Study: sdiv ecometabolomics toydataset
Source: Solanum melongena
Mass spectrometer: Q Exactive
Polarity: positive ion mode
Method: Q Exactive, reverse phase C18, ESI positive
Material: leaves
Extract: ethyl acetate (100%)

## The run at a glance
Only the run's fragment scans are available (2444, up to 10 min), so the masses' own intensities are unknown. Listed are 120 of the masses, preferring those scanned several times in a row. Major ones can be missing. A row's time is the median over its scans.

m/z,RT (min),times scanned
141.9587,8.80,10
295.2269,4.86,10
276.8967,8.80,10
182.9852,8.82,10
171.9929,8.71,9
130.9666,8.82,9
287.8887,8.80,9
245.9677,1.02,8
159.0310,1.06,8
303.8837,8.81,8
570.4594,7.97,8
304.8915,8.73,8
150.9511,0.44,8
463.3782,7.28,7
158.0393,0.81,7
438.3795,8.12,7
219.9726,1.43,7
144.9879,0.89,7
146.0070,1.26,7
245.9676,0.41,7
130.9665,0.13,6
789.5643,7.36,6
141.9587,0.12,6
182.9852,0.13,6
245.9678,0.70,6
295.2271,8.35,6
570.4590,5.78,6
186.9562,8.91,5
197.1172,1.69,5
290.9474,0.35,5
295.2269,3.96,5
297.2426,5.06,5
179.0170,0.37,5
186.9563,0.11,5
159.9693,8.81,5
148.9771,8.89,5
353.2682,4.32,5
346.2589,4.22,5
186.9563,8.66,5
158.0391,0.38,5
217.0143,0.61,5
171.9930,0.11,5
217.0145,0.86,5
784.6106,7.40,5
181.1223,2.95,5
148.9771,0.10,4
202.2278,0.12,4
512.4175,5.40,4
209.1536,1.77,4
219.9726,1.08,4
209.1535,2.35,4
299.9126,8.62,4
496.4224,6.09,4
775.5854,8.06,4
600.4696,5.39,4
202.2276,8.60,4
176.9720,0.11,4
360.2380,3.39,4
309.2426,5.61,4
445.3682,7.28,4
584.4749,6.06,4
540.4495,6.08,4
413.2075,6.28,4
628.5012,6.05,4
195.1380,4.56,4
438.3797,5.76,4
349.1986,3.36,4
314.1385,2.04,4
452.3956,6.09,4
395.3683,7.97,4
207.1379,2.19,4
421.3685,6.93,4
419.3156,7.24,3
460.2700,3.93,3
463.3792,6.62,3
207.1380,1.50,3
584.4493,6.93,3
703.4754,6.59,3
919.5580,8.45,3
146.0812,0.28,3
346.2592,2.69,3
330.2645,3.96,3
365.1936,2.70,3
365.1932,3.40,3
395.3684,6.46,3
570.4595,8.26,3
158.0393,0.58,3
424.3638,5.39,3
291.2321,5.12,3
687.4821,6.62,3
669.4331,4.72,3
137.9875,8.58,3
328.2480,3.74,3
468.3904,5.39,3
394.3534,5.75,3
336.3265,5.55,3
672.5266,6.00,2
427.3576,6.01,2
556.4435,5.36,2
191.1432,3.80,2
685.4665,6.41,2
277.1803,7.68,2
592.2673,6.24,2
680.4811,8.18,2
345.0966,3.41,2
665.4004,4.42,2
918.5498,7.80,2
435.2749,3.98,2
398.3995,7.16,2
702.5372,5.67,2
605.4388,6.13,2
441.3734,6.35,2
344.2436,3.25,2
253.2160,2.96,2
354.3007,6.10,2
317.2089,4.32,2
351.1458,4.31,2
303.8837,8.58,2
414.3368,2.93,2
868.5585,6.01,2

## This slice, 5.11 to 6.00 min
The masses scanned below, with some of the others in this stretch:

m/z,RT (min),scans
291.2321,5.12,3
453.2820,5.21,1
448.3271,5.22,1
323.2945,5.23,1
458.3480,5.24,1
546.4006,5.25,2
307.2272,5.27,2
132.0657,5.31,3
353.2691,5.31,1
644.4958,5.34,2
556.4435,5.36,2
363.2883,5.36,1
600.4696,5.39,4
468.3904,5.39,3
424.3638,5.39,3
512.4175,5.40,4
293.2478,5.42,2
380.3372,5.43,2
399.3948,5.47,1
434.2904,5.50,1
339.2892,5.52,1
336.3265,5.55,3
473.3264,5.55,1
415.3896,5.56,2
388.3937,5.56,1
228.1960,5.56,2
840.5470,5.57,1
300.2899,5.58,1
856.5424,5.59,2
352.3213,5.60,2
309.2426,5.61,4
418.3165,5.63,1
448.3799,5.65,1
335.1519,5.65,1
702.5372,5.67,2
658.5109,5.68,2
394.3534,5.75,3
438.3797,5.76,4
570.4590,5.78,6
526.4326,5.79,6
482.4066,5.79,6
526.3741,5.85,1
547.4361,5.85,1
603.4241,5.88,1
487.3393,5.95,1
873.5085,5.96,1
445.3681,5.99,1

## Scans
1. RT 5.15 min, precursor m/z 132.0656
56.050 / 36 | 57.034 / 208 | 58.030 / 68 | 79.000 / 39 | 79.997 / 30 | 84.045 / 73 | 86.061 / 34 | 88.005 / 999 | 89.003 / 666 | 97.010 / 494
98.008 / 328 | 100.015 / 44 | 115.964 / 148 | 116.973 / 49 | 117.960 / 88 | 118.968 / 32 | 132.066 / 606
Best ion formula, uncertain: C5H10NO3+. Much of the strong signal is not assigned to this ion.

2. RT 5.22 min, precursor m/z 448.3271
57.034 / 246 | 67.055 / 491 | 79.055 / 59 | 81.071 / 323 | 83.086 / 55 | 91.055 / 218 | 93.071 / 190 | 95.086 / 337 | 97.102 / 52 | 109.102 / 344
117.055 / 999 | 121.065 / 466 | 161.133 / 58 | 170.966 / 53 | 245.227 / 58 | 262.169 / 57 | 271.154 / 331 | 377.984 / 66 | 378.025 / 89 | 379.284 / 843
Ion C23H46NO7+, likely [M+NH4]+ of C23H42O7; structure open. Class: Fatty Acyls.
Peak assignments: m/z 245.227 C18H29+; m/z 161.133 C12H17+; m/z 121.065 C8H9O+; m/z 117.055 C5H9O3+; m/z 109.102 C8H13+; m/z 97.102 C7H13+; m/z 95.086 C7H11+; m/z 93.071 C7H9+; m/z 91.055 C7H7+; m/z 83.086 C6H11+; m/z 81.071 C6H9+; m/z 79.055 C6H7+; m/z 67.055 C5H7+; m/z 57.034 C3H5O+

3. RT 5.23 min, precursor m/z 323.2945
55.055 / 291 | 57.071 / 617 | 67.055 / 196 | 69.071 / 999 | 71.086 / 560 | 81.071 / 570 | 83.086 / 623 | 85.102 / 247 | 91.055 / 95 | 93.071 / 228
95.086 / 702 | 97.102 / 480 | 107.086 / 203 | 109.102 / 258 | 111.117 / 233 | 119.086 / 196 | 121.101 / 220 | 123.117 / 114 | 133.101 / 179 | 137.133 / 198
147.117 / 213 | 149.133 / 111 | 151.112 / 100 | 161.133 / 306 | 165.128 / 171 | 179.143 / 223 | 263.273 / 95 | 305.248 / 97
Ion formula C21H39O2+; adduct and structure open.
Peak assignments: m/z 179.143 C12H19O+; m/z 165.128 C11H17O+; m/z 161.133 C12H17+; m/z 151.112 C10H15O+; m/z 149.133 C11H17+; m/z 147.117 C11H15+; m/z 137.133 C10H17+; m/z 133.101 C10H13+; m/z 123.117 C9H15+; m/z 121.101 C9H13+; m/z 119.086 C9H11+; m/z 111.117 C8H15+; m/z 109.102 C8H13+; m/z 107.086 C8H11+; m/z 97.102 C7H13+; m/z 95.086 C7H11+; m/z 93.071 C7H9+; m/z 91.055 C7H7+; m/z 85.102 C6H13+; m/z 83.086 C6H11+; m/z 81.071 C6H9+; m/z 71.086 C5H11+; m/z 69.071 C5H9+; m/z 67.055 C5H7+; m/z 57.071 C4H9+; m/z 55.055 C4H7+

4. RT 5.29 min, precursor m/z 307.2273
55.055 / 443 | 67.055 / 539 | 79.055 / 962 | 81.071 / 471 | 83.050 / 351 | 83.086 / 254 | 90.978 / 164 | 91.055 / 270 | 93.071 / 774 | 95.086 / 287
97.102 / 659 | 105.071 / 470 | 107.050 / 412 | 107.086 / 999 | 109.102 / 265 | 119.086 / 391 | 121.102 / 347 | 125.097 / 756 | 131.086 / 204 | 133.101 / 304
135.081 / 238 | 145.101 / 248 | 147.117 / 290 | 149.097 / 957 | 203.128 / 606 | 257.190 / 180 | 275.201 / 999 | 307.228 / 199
A weak lead: FA 18:4;O methyl ester, C19H30O3, [M+H]+.
Peak assignments: m/z 307.228 precursor; m/z 275.201 C18H27O2+ loss of CH4O; m/z 257.190 C18H25O+; m/z 149.097 C10H13O+; m/z 147.117 C11H15+; m/z 145.101 C11H13+; m/z 135.081 C9H11O+; m/z 133.101 C10H13+; m/z 131.086 C10H11+; m/z 125.097 C8H13O+; m/z 121.102 C9H13+; m/z 119.086 C9H11+; m/z 109.102 C8H13+; m/z 107.086 C8H11+; m/z 107.050 C7H7O+; m/z 105.071 C8H9+; m/z 97.102 C7H13+; m/z 95.086 C7H11+; m/z 93.071 C7H9+; m/z 91.055 C7H7+; m/z 83.086 C6H11+; m/z 83.050 C5H7O+; m/z 81.071 C6H9+; m/z 79.055 C6H7+; m/z 67.055 C5H7+; m/z 55.055 C4H7+

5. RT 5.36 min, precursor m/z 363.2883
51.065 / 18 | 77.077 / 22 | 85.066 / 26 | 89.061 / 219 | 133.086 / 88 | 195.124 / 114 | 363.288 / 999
Best ion formula, uncertain: C21H40NaO3+. Another ion of the same compound would help confirm this.
Peak assignments: m/z 363.288 precursor; m/z 85.066 C5H9O+

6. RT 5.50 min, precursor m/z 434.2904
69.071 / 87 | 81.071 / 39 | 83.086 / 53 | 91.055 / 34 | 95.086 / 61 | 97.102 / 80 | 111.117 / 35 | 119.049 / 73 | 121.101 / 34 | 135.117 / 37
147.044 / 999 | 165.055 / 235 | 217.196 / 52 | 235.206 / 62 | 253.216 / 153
Ion C25H40NO5+, likely [M+NH4]+ of C25H36O5; structure open. Class: Cinnamic acids and derivatives.
Peak assignments: m/z 253.216 C16H29O2+; m/z 217.196 C16H25+; m/z 165.055 C9H9O3+; m/z 147.044 C9H7O2+; m/z 119.049 C8H7O+; m/z 97.102 C7H13+; m/z 95.086 C7H11+; m/z 83.086 C6H11+; m/z 69.071 C5H9+

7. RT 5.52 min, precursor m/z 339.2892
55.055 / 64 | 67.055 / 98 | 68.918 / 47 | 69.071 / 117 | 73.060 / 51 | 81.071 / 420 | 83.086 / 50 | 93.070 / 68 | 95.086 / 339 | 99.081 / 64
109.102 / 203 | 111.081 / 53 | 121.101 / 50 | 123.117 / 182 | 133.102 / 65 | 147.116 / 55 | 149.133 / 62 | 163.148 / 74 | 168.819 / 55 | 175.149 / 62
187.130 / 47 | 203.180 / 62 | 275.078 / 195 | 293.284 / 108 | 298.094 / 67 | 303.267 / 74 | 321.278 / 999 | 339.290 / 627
Losses from the precursor: CH2O2 to 293.284. By mass alone: 163.148 C12H19+, 149.133 C11H17+, 133.102 C10H13+, 123.117 C9H15+, 111.081 C7H11O+, 109.102 C8H13+, 99.081 C6H11O+, 95.086 C7H11+, 93.070 C7H9+, 83.086 C6H11+, 81.071 C6H9+, 69.071 C5H9+, 67.055 C5H7+, 55.055 C4H7+.

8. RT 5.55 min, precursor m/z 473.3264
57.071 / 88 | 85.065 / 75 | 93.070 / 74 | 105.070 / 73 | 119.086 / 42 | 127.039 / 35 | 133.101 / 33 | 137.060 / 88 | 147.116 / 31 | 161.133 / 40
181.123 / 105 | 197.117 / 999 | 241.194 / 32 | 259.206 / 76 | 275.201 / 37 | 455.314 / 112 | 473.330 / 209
Ion formula C29H45O5+; adduct and structure open.
Peak assignments: m/z 473.330 precursor; m/z 259.206 C18H27O+; m/z 197.117 C11H17O3+; m/z 181.123 C11H17O2+; m/z 161.133 C12H17+; m/z 137.060 C8H9O2+; m/z 119.086 C9H11+; m/z 105.070 C8H9+; m/z 93.070 C7H9+; m/z 85.065 C5H9O+; m/z 57.071 C4H9+

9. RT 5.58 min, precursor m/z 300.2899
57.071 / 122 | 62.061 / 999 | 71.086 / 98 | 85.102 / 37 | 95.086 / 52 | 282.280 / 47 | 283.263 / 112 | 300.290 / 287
[M+H]+ of C18H37NO2; probably Palmitoylethanolamide, CCCCCCCCCCCCCCCC(=O)NCCO or a near isomer. Class: Organonitrogen compounds.
Peak assignments: m/z 300.290 precursor; m/z 283.263 C18H35O2+ loss of NH3; m/z 282.280 C18H36NO+ loss of H2O; m/z 95.086 C7H11+; m/z 71.086 C5H11+; m/z 62.061 C2H8NO+; m/z 57.071 C4H9+

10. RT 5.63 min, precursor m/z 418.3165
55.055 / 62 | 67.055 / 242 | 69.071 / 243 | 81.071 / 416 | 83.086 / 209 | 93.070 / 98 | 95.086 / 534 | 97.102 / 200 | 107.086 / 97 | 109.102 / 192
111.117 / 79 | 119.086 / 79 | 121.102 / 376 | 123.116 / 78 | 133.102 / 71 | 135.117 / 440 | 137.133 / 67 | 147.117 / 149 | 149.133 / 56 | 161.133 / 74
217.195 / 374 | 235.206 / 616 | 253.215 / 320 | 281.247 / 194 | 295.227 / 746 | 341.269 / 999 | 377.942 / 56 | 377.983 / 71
Formula candidates: C22H44NO6+ 0.50. Assuming C22H44NO6+: assigned ions: 341.269 C20H37O4+, 281.247 C18H33O2+, 217.195 C16H25+, 161.133 C12H17+, 149.133 C11H17+, 147.117 C11H15+, 137.133 C10H17+, 135.117 C10H15+, 133.102 C10H13+, 123.116 C9H15+, 121.102 C9H13+, 119.086 C9H11+, 111.117 C8H15+, 109.102 C8H13+, 107.086 C8H11+, 97.102 C7H13+, 95.086 C7H11+, 93.070 C7H9+, 83.086 C6H11+, 81.071 C6H9+, 69.071 C5H9+, 67.055 C5H7+, 55.055 C4H7+.

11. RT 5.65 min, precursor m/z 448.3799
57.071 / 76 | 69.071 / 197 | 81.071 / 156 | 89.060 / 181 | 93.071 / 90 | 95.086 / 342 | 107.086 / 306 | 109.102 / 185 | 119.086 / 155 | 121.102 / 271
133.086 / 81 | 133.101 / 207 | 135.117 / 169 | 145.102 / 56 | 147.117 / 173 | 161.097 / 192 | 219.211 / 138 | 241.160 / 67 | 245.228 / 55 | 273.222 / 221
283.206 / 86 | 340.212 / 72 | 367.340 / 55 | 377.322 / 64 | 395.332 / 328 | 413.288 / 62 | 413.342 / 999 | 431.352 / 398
Best ion formula, uncertain: C28H50NO3+.
Candidates for C28H46O3 [M+NH4]+, with the chance of each: C=C1C(=CC=C2CCCC3(C)C2CCC3C(C)CCCC(C)(C)O)CC(O)CC1CO: 0.06; C=C1C(=CC=C2CCCC3(C)C2CCC3C(C)CCCC(C)(O)CC)CC(O)CC1O: 0.04; none of these: 0.90
Peak assignments: m/z 431.352 C28H47O3+ loss of NH3; m/z 413.342 C28H45O2+ loss of H2O + NH3; m/z 395.332 C28H43O+ loss of 2 H2O + NH3; m/z 377.322 C28H41+; m/z 273.222 C19H29O+; m/z 245.228 C18H29+; m/z 241.160 C17H21O+; m/z 219.211 C16H27+; m/z 161.097 C11H13O+; m/z 147.117 C11H15+; m/z 145.102 C11H13+; m/z 135.117 C10H15+; m/z 133.101 C10H13+; m/z 121.102 C9H13+; m/z 119.086 C9H11+; m/z 109.102 C8H13+; m/z 107.086 C8H11+; m/z 95.086 C7H11+; m/z 93.071 C7H9+; m/z 81.071 C6H9+; m/z 69.071 C5H9+; m/z 57.071 C4H9+

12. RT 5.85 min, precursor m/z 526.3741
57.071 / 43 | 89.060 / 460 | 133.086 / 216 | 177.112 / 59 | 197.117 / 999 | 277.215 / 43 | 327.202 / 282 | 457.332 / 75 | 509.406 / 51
Best ion formula, uncertain: C29H52NO7+.
Peak assignments: m/z 197.117 C11H17O3+; m/z 57.071 C4H9+

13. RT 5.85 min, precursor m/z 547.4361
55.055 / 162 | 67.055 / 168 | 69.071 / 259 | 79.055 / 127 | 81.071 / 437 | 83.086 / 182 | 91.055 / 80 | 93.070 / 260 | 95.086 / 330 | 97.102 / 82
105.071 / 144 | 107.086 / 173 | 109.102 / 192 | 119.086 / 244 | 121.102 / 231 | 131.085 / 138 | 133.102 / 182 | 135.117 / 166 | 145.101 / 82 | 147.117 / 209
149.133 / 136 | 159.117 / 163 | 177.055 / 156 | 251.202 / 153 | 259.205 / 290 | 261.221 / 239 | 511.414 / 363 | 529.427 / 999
Ion formula C34H59O5+; adduct and structure open.
Peak assignments: m/z 529.427 C34H57O4+ loss of H2O; m/z 261.221 C18H29O+; m/z 251.202 C16H27O2+; m/z 177.055 C10H9O3+; m/z 159.117 C12H15+; m/z 149.133 C11H17+; m/z 147.117 C11H15+; m/z 145.101 C11H13+; m/z 135.117 C10H15+; m/z 133.102 C10H13+; m/z 131.085 C10H11+; m/z 121.102 C9H13+; m/z 119.086 C9H11+; m/z 109.102 C8H13+; m/z 107.086 C8H11+; m/z 105.071 C8H9+; m/z 97.102 C7H13+; m/z 95.086 C7H11+; m/z 93.070 C7H9+; m/z 91.055 C7H7+; m/z 83.086 C6H11+; m/z 81.071 C6H9+; m/z 79.055 C6H7+; m/z 69.071 C5H9+; m/z 67.055 C5H7+; m/z 55.055 C4H7+

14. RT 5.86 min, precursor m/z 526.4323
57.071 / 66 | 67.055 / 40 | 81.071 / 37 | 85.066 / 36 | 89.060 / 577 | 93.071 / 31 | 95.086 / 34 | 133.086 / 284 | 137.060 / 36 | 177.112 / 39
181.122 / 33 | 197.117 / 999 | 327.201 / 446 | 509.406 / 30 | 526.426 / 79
Best ion formula, uncertain: C27H60NO8+. The call may need more than this one scan.
Peak assignments: m/z 327.201 C14H31O8+; m/z 197.117 C11H17O3+; m/z 67.055 C5H7+; m/z 57.071 C4H9+

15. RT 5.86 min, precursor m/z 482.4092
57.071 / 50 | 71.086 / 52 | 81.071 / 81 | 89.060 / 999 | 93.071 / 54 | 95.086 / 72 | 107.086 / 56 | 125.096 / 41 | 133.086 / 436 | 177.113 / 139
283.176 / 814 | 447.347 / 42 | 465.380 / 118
By mass alone: 133.086 C6H13O3+, 107.086 C8H11+, 95.086 C7H11+, 93.071 C7H9+, 89.060 C4H9O2+, 81.071 C6H9+, 71.086 C5H11+. Possible markers: 133.086 (polyethylene glycol unit), 89.060 (polyethylene glycol unit).

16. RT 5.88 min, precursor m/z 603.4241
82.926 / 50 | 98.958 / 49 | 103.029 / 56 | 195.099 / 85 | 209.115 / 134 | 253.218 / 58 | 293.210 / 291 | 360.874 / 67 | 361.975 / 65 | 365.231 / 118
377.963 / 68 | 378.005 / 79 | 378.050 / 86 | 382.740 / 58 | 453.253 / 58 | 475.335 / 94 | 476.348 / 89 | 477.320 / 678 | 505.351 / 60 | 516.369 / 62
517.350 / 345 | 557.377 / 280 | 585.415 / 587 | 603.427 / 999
Ion C34H60NaO7+, likely [M+Na]+ of C34H60O7; structure open.
Peak assignments: m/z 603.427 precursor; m/z 585.415 C34H58NaO6+ loss of H2O; m/z 517.350 C29H50NaO6+ loss of C5H10O; m/z 505.351 C28H50NaO6+ loss of C6H10O; m/z 477.320 C26H46NaO6+; m/z 365.231 C19H34NaO5+; m/z 293.210 C16H30NaO3+; m/z 253.218 C16H29O2+; m/z 209.115 C10H18NaO3+; m/z 195.099 C9H16NaO3+

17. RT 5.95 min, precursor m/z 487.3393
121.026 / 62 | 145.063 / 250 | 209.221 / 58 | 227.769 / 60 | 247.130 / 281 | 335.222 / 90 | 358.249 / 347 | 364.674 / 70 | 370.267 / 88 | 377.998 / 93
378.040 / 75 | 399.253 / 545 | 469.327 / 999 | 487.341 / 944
Best ion formula, uncertain: C28H48NaO5+.

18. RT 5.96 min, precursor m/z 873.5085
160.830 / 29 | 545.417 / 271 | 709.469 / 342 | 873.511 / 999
Ion C50H74NaO11+, likely [M+Na]+ of C50H74O11; structure open. Another ion of the same compound would help confirm this.
Peak assignments: m/z 873.511 precursor; m/z 545.417 C41H53+

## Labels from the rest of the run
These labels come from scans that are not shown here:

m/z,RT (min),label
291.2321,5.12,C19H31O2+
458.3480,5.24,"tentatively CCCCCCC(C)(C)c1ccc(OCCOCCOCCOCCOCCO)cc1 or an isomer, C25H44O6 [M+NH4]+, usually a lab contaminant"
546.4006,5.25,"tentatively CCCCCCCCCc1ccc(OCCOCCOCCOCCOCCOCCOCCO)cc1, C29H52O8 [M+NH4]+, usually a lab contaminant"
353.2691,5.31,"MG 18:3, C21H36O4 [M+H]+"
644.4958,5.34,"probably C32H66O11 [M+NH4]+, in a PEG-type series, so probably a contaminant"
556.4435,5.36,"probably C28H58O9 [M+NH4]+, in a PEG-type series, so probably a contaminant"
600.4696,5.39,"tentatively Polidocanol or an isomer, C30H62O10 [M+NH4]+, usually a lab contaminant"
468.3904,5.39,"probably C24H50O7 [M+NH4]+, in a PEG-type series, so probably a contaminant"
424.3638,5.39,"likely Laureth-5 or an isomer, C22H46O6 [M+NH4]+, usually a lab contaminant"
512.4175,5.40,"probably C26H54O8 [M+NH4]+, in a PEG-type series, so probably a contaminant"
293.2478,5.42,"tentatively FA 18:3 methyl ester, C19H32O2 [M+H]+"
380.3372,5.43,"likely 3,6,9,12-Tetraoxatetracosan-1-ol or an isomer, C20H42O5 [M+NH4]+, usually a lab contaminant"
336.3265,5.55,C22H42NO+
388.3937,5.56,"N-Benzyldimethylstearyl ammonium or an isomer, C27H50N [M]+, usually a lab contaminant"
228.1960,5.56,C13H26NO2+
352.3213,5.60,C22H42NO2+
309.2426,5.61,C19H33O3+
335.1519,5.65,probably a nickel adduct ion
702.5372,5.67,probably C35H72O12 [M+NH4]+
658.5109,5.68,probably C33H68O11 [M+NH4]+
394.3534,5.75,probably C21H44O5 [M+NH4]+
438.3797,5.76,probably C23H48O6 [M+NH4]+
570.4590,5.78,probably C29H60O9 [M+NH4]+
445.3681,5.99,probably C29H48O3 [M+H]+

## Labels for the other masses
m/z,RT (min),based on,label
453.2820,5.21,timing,probably [M+Na]+ of the molecule that gives 448.3271 (C23H42O7)
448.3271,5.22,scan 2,probably C23H42O7 [M+NH4]+
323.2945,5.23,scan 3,C21H39O2+
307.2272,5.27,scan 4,"tentatively FA 18:4;O methyl ester, C19H30O3 [M+H]+"
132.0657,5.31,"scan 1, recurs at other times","tentatively C5H10NO3+ (the spectrum may be mixed) (perhaps background, or a peak's tail)"
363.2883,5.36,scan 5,tentatively C21H40NaO3+
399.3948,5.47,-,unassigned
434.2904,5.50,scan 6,probably C25H36O5 [M+NH4]+
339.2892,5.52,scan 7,unassigned
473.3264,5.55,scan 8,C29H45O5+
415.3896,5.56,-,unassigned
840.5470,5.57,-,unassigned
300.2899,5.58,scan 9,"likely Palmitoylethanolamide or an isomer, C18H37NO2 [M+H]+"
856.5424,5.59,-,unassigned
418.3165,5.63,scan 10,unassigned
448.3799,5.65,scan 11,tentatively C28H50NO3+
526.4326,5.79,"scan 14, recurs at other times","tentatively C27H60NO8+ (perhaps background, or a peak's tail)"
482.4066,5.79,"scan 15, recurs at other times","unassigned (perhaps background, or a peak's tail)"
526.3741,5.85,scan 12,tentatively C29H52NO7+
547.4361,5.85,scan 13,C34H59O5+
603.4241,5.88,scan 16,probably C34H60O7 [M+Na]+
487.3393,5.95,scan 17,tentatively C28H48NaO5+
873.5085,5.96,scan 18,probably C50H74O11 [M+Na]+

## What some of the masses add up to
- At 5.22 min, 2 masses probably come from one molecule, C23H42O7: 448.3271 [M+NH4]+ and 453.2820 [M+Na]+.